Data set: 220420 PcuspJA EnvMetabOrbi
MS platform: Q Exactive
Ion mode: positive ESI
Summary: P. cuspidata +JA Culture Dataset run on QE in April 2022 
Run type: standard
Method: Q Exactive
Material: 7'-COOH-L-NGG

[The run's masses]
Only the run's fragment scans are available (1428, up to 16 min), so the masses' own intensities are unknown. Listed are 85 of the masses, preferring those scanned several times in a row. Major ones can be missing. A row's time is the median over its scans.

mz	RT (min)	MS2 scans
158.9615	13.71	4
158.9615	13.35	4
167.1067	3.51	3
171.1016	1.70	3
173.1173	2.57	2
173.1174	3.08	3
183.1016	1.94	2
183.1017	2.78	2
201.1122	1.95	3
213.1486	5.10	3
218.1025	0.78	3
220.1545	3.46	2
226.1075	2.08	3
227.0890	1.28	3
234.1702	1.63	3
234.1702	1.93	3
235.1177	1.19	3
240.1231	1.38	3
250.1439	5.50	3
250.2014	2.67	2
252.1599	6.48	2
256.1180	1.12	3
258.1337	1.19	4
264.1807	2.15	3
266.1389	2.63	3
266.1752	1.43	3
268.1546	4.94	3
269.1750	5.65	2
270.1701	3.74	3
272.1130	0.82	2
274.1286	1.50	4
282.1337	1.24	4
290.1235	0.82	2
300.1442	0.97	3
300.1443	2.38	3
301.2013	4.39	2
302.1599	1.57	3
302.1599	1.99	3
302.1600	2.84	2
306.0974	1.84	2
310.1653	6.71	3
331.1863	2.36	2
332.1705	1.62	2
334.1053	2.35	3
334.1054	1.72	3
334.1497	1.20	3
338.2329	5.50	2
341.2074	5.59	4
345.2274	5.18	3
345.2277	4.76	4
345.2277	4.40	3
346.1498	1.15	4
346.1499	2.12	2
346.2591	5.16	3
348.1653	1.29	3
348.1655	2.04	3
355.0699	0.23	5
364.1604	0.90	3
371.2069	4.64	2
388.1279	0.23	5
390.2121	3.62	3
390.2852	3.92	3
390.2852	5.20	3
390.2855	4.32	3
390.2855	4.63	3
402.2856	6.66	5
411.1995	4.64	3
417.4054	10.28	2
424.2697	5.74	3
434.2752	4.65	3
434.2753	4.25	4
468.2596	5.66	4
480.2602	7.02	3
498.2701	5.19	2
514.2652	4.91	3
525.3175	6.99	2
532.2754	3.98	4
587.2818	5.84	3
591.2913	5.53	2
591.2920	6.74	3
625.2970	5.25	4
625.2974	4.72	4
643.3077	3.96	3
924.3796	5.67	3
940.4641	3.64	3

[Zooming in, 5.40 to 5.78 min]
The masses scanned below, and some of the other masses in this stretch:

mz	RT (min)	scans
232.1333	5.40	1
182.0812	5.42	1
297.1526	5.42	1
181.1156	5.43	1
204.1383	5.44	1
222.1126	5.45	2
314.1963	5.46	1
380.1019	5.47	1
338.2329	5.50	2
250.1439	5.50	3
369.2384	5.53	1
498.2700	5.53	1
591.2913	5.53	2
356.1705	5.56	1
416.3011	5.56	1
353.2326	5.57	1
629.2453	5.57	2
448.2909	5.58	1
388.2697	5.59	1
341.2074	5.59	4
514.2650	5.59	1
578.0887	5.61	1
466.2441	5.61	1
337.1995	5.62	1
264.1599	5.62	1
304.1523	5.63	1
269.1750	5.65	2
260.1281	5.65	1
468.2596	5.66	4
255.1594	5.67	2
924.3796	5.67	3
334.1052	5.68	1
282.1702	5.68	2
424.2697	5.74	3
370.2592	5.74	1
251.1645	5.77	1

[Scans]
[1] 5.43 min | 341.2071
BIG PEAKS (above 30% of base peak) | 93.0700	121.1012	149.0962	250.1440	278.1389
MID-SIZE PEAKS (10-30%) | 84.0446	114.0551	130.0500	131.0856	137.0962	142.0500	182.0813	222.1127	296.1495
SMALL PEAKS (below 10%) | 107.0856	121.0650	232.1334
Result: C17H29N2O5+; most likely C17H25NO5 as [M+NH4]+. No structure assigned. Likely class: Carboxylic acids and derivatives.
Assigned peaks: 296.1495: C15H22NO5+ (C2H7N lost); 278.1389: C15H20NO4+; 250.1440: C14H20NO3+ (C3H9NO2 lost); 232.1334: C14H18NO2+; 222.1127: C12H16NO3+ (C5H13NO2 lost); 182.0813: C9H12NO3+ (C8H17NO2 lost); 149.0962: C10H13O+ (C7H16N2O4 lost); 142.0500: C6H8NO3+ (C11H21NO2 lost); 131.0856: C10H11+; 130.0500: C5H8NO3+; 121.0650: C8H9O+; 114.0551: C5H8NO2+; 107.0856: C8H11+; 93.0700: C7H9+; 84.0446: C4H6NO+

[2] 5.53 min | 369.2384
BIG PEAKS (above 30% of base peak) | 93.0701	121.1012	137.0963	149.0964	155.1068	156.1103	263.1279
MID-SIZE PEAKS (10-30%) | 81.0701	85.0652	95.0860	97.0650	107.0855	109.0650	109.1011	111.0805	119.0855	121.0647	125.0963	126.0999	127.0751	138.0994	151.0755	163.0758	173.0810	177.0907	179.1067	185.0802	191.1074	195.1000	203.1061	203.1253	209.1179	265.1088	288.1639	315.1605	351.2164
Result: Fragments with one fitting formula: 173.0810 C8H13O4+, 155.1068 C9H15O2+, 151.0755 C9H11O2+, 149.0964 C10H13O+, 127.0751 C7H11O2+, 125.0963 C8H13O+, 121.0647 C8H9O+, 119.0855 C9H11+, 111.0805 C7H11O+, 109.1011 C8H13+, 109.0650 C7H9O+, 107.0855 C8H11+, 97.0650 C6H9O+, 95.0860 C7H11+, 93.0701 C7H9+, 85.0652 C5H9O+, 81.0701 C6H9+. No confident formula. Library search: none.

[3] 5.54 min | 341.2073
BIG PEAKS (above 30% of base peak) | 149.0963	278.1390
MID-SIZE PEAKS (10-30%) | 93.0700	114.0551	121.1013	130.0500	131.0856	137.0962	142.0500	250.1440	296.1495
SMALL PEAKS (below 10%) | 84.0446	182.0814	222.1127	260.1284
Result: C17H29N2O5+; most likely C17H25NO5 as [M+NH4]+. No structure assigned.
Assigned peaks: 296.1495: C15H22NO5+ (C2H7N lost); 278.1390: C15H20NO4+; 260.1284: C15H18NO3+; 250.1440: C14H20NO3+ (C3H9NO2 lost); 222.1127: C12H16NO3+ (C5H13NO2 lost); 182.0814: C9H12NO3+ (C8H17NO2 lost); 149.0963: C10H13O+ (C7H16N2O4 lost); 142.0500: C6H8NO3+ (C11H21NO2 lost); 131.0856: C10H11+; 130.0500: C5H8NO3+; 114.0551: C5H8NO2+; 93.0700: C7H9+; 84.0446: C4H6NO+

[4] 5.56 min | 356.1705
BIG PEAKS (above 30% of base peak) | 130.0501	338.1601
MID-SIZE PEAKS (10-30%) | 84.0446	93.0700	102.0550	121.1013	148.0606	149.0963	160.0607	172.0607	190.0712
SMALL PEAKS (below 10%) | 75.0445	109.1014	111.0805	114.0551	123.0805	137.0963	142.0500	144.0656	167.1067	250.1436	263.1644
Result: The ion is C17H26NO7+.
Assigned peaks: 338.1601: C17H24NO6+ (H2O lost); 263.1644: C16H23O3+ (CH3NO4 lost); 250.1436: C14H20NO3+ (C3H6O4 lost); 190.0712: C7H12NO5+ (C10H14O2 lost); 172.0607: C7H10NO4+ (C10H16O3 lost); 167.1067: C10H15O2+ (C7H11NO5 lost); 160.0607: C6H10NO4+ (C11H16O3 lost); 149.0963: C10H13O+; 148.0606: C5H10NO4+; 144.0656: C6H10NO3+; 142.0500: C6H8NO3+; 130.0501: C5H8NO3+; 123.0805: C8H11O+; 114.0551: C5H8NO2+; 111.0805: C7H11O+; 109.1014: C8H13+; 102.0550: C4H8NO2+; 93.0700: C7H9+; 84.0446: C4H6NO+; 75.0445: C3H7O2+

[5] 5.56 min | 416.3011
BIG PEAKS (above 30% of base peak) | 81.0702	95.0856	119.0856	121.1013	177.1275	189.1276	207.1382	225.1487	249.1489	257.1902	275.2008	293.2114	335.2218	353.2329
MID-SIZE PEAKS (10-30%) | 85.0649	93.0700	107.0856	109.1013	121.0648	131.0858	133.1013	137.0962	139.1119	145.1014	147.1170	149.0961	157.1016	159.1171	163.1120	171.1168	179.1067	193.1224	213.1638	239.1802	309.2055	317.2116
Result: Ion formula probably C22H42NO6+. The call may need more than this one scan.
Assigned peaks: 353.2329: C20H33O5+; 335.2218: C20H31O4+; 317.2116: C20H29O3+; 225.1487: C13H21O3+ (C9H21NO3 lost); 213.1638: C16H21+; 207.1382: C13H19O2+; 193.1224: C12H17O2+; 189.1276: C13H17O+; 179.1067: C11H15O2+; 177.1275: C12H17O+; 171.1168: C13H15+; 163.1120: C11H15O+; 159.1171: C12H15+; 157.1016: C12H13+; 149.0961: C10H13O+; 147.1170: C11H15+; 145.1014: C11H13+; 139.1119: C9H15O+; 133.1013: C10H13+; 131.0858: C10H11+; 121.0648: C8H9O+; 119.0856: C9H11+; 109.1013: C8H13+; 107.0856: C8H11+; 95.0856: C7H11+; 93.0700: C7H9+; 85.0649: C5H9O+; 81.0702: C6H9+

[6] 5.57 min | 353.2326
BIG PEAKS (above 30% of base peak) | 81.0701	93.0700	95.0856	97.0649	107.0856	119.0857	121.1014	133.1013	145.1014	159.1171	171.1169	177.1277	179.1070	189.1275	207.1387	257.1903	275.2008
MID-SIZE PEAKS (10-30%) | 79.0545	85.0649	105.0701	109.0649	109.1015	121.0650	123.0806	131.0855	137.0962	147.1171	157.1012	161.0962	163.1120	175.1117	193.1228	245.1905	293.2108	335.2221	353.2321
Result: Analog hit: FA 18:2;O3 | [M+H-H2O]+ | delta +42.0106 | +C2H2O. Ion formula C20H33O5+. The link is tentative.
Assigned peaks: 353.2321: C20H33O5+ precursor; 335.2221: C20H31O4+ (H2O lost); 293.2108: C18H29O3+ (C2H4O2 lost); 275.2008: C18H27O2+ (C2H6O3 lost); 257.1903: C18H25O+; 207.1387: C13H19O2+ (C7H14O3 lost); 193.1228: C12H17O2+ (C8H16O3 lost); 189.1275: C13H17O+ (C7H16O4 lost); 179.1070: C11H15O2+ (C9H18O3 lost); 177.1277: C12H17O+ (C8H16O4 lost); 175.1117: C12H15O+ (C8H18O4 lost); 171.1169: C13H15+; 163.1120: C11H15O+ (C9H18O4 lost); 161.0962: C11H13O+ (C9H20O4 lost); 159.1171: C12H15+ (C8H18O5 lost); 147.1171: C11H15+; 145.1014: C11H13+; 133.1013: C10H13+; 131.0855: C10H11+; 123.0806: C8H11O+; 121.0650: C8H9O+; 119.0857: C9H11+; 109.1015: C8H13+; 109.0649: C7H9O+; 107.0856: C8H11+; 105.0701: C8H9+; 97.0649: C6H9O+; 95.0856: C7H11+; 93.0700: C7H9+; 81.0701: C6H9+; 79.0545: C6H7+

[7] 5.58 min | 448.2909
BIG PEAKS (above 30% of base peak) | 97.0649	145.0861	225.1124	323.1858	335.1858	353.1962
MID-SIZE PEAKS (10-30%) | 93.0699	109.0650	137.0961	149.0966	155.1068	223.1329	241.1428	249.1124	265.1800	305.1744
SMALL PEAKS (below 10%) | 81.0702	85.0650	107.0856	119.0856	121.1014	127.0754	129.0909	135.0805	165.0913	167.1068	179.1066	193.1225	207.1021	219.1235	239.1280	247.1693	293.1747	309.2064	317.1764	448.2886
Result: C22H42NO8+; most likely C22H38O8 as [M+NH4]+. No structure assigned.
Assigned peaks: 448.2886: C22H42NO8+ precursor; 353.1962: C19H29O6+; 335.1858: C19H27O5+; 241.1428: C13H21O4+; 239.1280: C13H19O4+; 225.1124: C12H17O4+; 223.1329: C13H19O3+; 219.1235: C10H19O5+; 207.1021: C12H15O3+; 193.1225: C12H17O2+; 179.1066: C11H15O2+; 167.1068: C10H15O2+; 165.0913: C10H13O2+; 155.1068: C9H15O2+; 149.0966: C10H13O+; 145.0861: C7H13O3+; 135.0805: C9H11O+; 129.0909: C7H13O2+; 127.0754: C7H11O2+; 119.0856: C9H11+; 109.0650: C7H9O+; 107.0856: C8H11+; 97.0649: C6H9O+; 93.0699: C7H9+; 85.0650: C5H9O+; 81.0702: C6H9+

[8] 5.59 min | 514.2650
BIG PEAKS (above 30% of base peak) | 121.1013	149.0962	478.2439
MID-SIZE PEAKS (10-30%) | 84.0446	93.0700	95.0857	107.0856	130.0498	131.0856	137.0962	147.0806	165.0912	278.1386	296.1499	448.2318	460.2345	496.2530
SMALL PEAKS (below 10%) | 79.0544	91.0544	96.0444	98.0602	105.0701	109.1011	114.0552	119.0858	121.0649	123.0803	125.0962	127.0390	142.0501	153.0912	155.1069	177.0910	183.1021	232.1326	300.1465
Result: The ion is C25H40NO10+.
Assigned peaks: 478.2439: C25H36NO8+ (2 H2O lost); 460.2345: C25H34NO7+ (3 H2O lost); 448.2318: C21H36O10+•; 296.1499: C15H22NO5+; 278.1386: C15H20NO4+; 232.1326: C14H18NO2+; 183.1021: C10H15O3+; 177.0910: C11H13O2+; 165.0912: C10H13O2+; 155.1069: C9H15O2+; 153.0912: C9H13O2+; 149.0962: C10H13O+; 147.0806: C10H11O+; 142.0501: C6H8NO3+; 131.0856: C10H11+; 130.0498: C5H8NO3+; 127.0390: C6H7O3+; 125.0962: C8H13O+; 123.0803: C8H11O+; 121.0649: C8H9O+; 119.0858: C9H11+; 114.0552: C5H8NO2+; 109.1011: C8H13+; 107.0856: C8H11+; 105.0701: C8H9+; 98.0602: C5H8NO+; 96.0444: C5H6NO+; 95.0857: C7H11+; 93.0700: C7H9+; 91.0544: C7H7+; 84.0446: C4H6NO+; 79.0544: C6H7+

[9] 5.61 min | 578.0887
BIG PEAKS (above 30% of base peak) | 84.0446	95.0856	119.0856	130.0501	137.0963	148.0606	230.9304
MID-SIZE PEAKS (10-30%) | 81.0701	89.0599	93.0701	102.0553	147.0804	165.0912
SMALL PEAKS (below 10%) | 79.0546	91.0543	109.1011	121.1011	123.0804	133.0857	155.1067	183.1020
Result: Fragments with one fitting formula: 165.0912 C10H13O2+, 155.1067 C9H15O2+, 148.0606 C5H10NO4+, 147.0804 C10H11O+, 133.0857 C6H13O3+, 130.0501 C5H8NO3+, 123.0804 C8H11O+, 119.0856 C9H11+, 109.1011 C8H13+, 102.0553 C4H8NO2+, 95.0856 C7H11+, 93.0701 C7H9+, 89.0599 C4H9O2+, 84.0446 C4H6NO+, 81.0701 C6H9+. Formula candidates: C19H26NNaO16P+, score 0.20. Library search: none.

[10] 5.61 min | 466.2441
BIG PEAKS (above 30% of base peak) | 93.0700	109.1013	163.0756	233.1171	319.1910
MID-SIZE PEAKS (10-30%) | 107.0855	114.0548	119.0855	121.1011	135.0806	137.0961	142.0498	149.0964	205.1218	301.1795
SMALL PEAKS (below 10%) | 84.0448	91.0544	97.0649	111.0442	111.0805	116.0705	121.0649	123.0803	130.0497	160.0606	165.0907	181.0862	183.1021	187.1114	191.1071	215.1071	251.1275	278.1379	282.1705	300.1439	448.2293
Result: Ion formula probably C24H36NO8+.
Assigned peaks: 319.1910: C19H27O4+ (C5H9NO4 lost); 301.1795: C19H25O3+ (C5H11NO5 lost); 300.1439: C14H22NO6+ (C10H14O2 lost); 282.1705: C15H24NO4+ (C9H12O4 lost); 251.1275: C14H19O4+; 233.1171: C14H17O3+; 215.1071: C14H15O2+; 205.1218: C13H17O2+; 191.1071: C12H15O2+; 187.1114: C13H15O+; 183.1021: C10H15O3+; 181.0862: C10H13O3+; 165.0907: C10H13O2+; 163.0756: C10H11O2+; 160.0606: C6H10NO4+; 149.0964: C10H13O+; 142.0498: C6H8NO3+; 135.0806: C9H11O+; 130.0497: C5H8NO3+; 123.0803: C8H11O+; 121.0649: C8H9O+; 119.0855: C9H11+; 116.0705: C5H10NO2+; 114.0548: C5H8NO2+; 111.0805: C7H11O+; 111.0442: C6H7O2+; 109.1013: C8H13+; 107.0855: C8H11+; 97.0649: C6H9O+; 93.0700: C7H9+; 91.0544: C7H7+; 84.0448: C4H6NO+

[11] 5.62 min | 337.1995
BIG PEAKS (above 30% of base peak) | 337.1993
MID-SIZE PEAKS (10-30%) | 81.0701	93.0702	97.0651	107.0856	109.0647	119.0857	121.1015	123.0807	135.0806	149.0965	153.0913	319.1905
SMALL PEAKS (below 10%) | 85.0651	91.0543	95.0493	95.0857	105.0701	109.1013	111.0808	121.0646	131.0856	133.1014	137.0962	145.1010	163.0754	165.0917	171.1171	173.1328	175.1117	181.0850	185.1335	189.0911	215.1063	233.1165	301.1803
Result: Fragments with one fitting formula: 173.1328 C13H17+, 171.1171 C13H15+, 153.0913 C9H13O2+, 149.0965 C10H13O+, 145.1010 C11H13+, 135.0806 C9H11O+, 133.1014 C10H13+, 131.0856 C10H11+, 123.0807 C8H11O+, 121.0646 C8H9O+, 119.0857 C9H11+, 111.0808 C7H11O+, 109.1013 C8H13+, 109.0647 C7H9O+, 107.0856 C8H11+, 105.0701 C8H9+, 97.0651 C6H9O+, 95.0857 C7H11+, 95.0493 C6H7O+, 93.0702 C7H9+, 91.0543 C7H7+, 85.0651 C5H9O+, 81.0701 C6H9+. No confident formula. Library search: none.

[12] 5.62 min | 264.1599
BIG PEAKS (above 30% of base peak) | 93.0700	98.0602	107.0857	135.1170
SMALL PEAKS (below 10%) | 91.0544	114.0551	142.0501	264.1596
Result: The ion is C15H22NO3+.
Assigned peaks: 264.1596: C15H22NO3+ precursor; 142.0501: C6H8NO3+ (C9H14 lost); 135.1170: C10H15+ (C5H7NO3 lost); 114.0551: C5H8NO2+ (C10H14O lost); 107.0857: C8H11+ (C7H11NO3 lost); 98.0602: C5H8NO+ (C10H14O2 lost); 93.0700: C7H9+ (C8H13NO3 lost); 91.0544: C7H7+ (C8H15NO3 lost)

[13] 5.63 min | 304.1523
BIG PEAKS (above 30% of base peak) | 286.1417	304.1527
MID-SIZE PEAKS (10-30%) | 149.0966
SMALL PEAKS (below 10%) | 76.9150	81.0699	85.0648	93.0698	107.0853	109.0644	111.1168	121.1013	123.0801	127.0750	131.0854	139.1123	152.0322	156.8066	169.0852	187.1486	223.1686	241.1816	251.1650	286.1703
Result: C15H23NNaO4+; most likely C15H23NO4 as [M+Na]+. No structure assigned. Another ion of the same compound would help confirm this.
Assigned peaks: 304.1527: C15H23NNaO4+ precursor; 286.1417: C15H21NNaO3+ (H2O lost); 251.1650: C15H23O3+ (NNaO lost); 187.1486: C14H19+ (CH4NNaO4 lost); 169.0852: C9H13O3+ (C6H10NNaO lost); 152.0322: C5H7NNaO3+ (C10H16O lost); 149.0966: C10H13O+ (C5H10NNaO3 lost); 139.1123: C9H15O+ (C6H8NNaO3 lost); 131.0854: C10H11+ (C5H12NNaO4 lost); 127.0750: C7H11O2+ (C8H12NNaO2 lost); 123.0801: C8H11O+ (C7H12NNaO3 lost); 111.1168: C8H15+ (C7H8NNaO4 lost); 109.0644: C7H9O+ (C8H14NNaO3 lost); 107.0853: C8H11+ (C7H12NNaO4 lost); 93.0698: C7H9+; 85.0648: C5H9O+; 81.0699: C6H9+

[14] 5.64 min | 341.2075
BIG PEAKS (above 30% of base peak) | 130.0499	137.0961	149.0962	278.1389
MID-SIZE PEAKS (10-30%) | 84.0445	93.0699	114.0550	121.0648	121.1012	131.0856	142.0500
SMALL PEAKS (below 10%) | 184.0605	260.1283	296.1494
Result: C17H29N2O5+; most likely C17H25NO5 as [M+NH4]+. No structure assigned. Likely class: Carboxylic acids and derivatives.
Assigned peaks: 296.1494: C15H22NO5+ (C2H7N lost); 278.1389: C15H20NO4+; 260.1283: C15H18NO3+; 184.0605: C8H10NO4+ (C9H19NO lost); 149.0962: C10H13O+ (C7H16N2O4 lost); 142.0500: C6H8NO3+ (C11H21NO2 lost); 131.0856: C10H11+; 130.0499: C5H8NO3+; 121.0648: C8H9O+; 114.0550: C5H8NO2+; 93.0699: C7H9+; 84.0445: C4H6NO+

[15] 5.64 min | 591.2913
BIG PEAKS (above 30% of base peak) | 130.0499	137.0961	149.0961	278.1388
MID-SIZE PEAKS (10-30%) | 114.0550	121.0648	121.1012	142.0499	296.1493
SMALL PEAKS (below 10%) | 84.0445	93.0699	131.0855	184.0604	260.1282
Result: The ion is C30H43N2O10+.
Assigned peaks: 296.1493: C15H22NO5+; 278.1388: C15H20NO4+; 260.1282: C15H18NO3+; 184.0604: C8H10NO4+; 149.0961: C10H13O+; 142.0499: C6H8NO3+; 131.0855: C10H11+; 130.0499: C5H8NO3+; 121.0648: C8H9O+; 114.0550: C5H8NO2+; 93.0699: C7H9+; 84.0445: C4H6NO+

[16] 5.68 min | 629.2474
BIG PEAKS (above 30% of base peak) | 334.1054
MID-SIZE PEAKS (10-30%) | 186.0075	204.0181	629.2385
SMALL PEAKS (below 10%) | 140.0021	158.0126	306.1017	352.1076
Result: The ion is C30H42KN2O10+. Another ion of the same compound would help confirm this.
Assigned peaks: 334.1054: C15H21KNO5+; 204.0181: C9H9KO3+•; 186.0075: C9H7KO2+•

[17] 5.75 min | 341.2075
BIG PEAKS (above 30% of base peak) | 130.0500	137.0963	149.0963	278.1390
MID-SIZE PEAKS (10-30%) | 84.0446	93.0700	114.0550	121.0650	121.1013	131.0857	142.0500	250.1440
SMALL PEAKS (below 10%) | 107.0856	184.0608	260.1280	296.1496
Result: C17H29N2O5+; most likely C17H25NO5 as [M+NH4]+. No structure assigned. Likely class: Carboxylic acids and derivatives.
Assigned peaks: 296.1496: C15H22NO5+ (C2H7N lost); 278.1390: C15H20NO4+; 260.1280: C15H18NO3+; 250.1440: C14H20NO3+ (C3H9NO2 lost); 184.0608: C8H10NO4+ (C9H19NO lost); 149.0963: C10H13O+ (C7H16N2O4 lost); 142.0500: C6H8NO3+ (C11H21NO2 lost); 131.0857: C10H11+; 130.0500: C5H8NO3+; 121.0650: C8H9O+; 114.0550: C5H8NO2+; 107.0856: C8H11+; 93.0700: C7H9+; 84.0446: C4H6NO+

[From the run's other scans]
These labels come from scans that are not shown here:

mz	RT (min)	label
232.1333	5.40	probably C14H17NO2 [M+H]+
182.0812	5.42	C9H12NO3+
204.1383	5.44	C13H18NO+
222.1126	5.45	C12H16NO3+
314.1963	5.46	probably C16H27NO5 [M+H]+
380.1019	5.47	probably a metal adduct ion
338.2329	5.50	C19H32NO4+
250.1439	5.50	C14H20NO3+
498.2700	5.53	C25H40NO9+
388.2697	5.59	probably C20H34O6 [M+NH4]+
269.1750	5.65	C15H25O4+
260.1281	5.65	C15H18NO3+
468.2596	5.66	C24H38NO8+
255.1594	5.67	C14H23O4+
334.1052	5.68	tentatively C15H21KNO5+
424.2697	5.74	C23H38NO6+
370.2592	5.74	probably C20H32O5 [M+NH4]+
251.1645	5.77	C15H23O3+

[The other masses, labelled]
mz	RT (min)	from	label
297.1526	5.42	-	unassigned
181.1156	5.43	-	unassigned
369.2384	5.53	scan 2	unassigned
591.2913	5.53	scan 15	C30H43N2O10+
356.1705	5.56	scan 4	C17H26NO7+
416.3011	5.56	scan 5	tentatively C22H42NO6+
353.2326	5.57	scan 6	C20H33O5+
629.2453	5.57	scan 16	probably C30H42KN2O10+
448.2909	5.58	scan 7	probably C22H38O8 [M+NH4]+
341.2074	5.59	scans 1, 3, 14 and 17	probably C17H25NO5 [M+NH4]+
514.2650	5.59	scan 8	C25H40NO10+
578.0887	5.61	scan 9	unassigned
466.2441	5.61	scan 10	tentatively C24H36NO8+
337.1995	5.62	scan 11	unassigned
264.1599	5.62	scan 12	C15H22NO3+
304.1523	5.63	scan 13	probably C15H23NO4 [M+Na]+
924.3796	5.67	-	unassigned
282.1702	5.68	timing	probably [M+H]+ of the molecule that gives 304.1523 (C15H23NO4)

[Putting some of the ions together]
- At 5.63 min, 2 masses probably come from one molecule, C15H23NO4: 304.1523 [M+Na]+ and 282.1702 [M+H]+.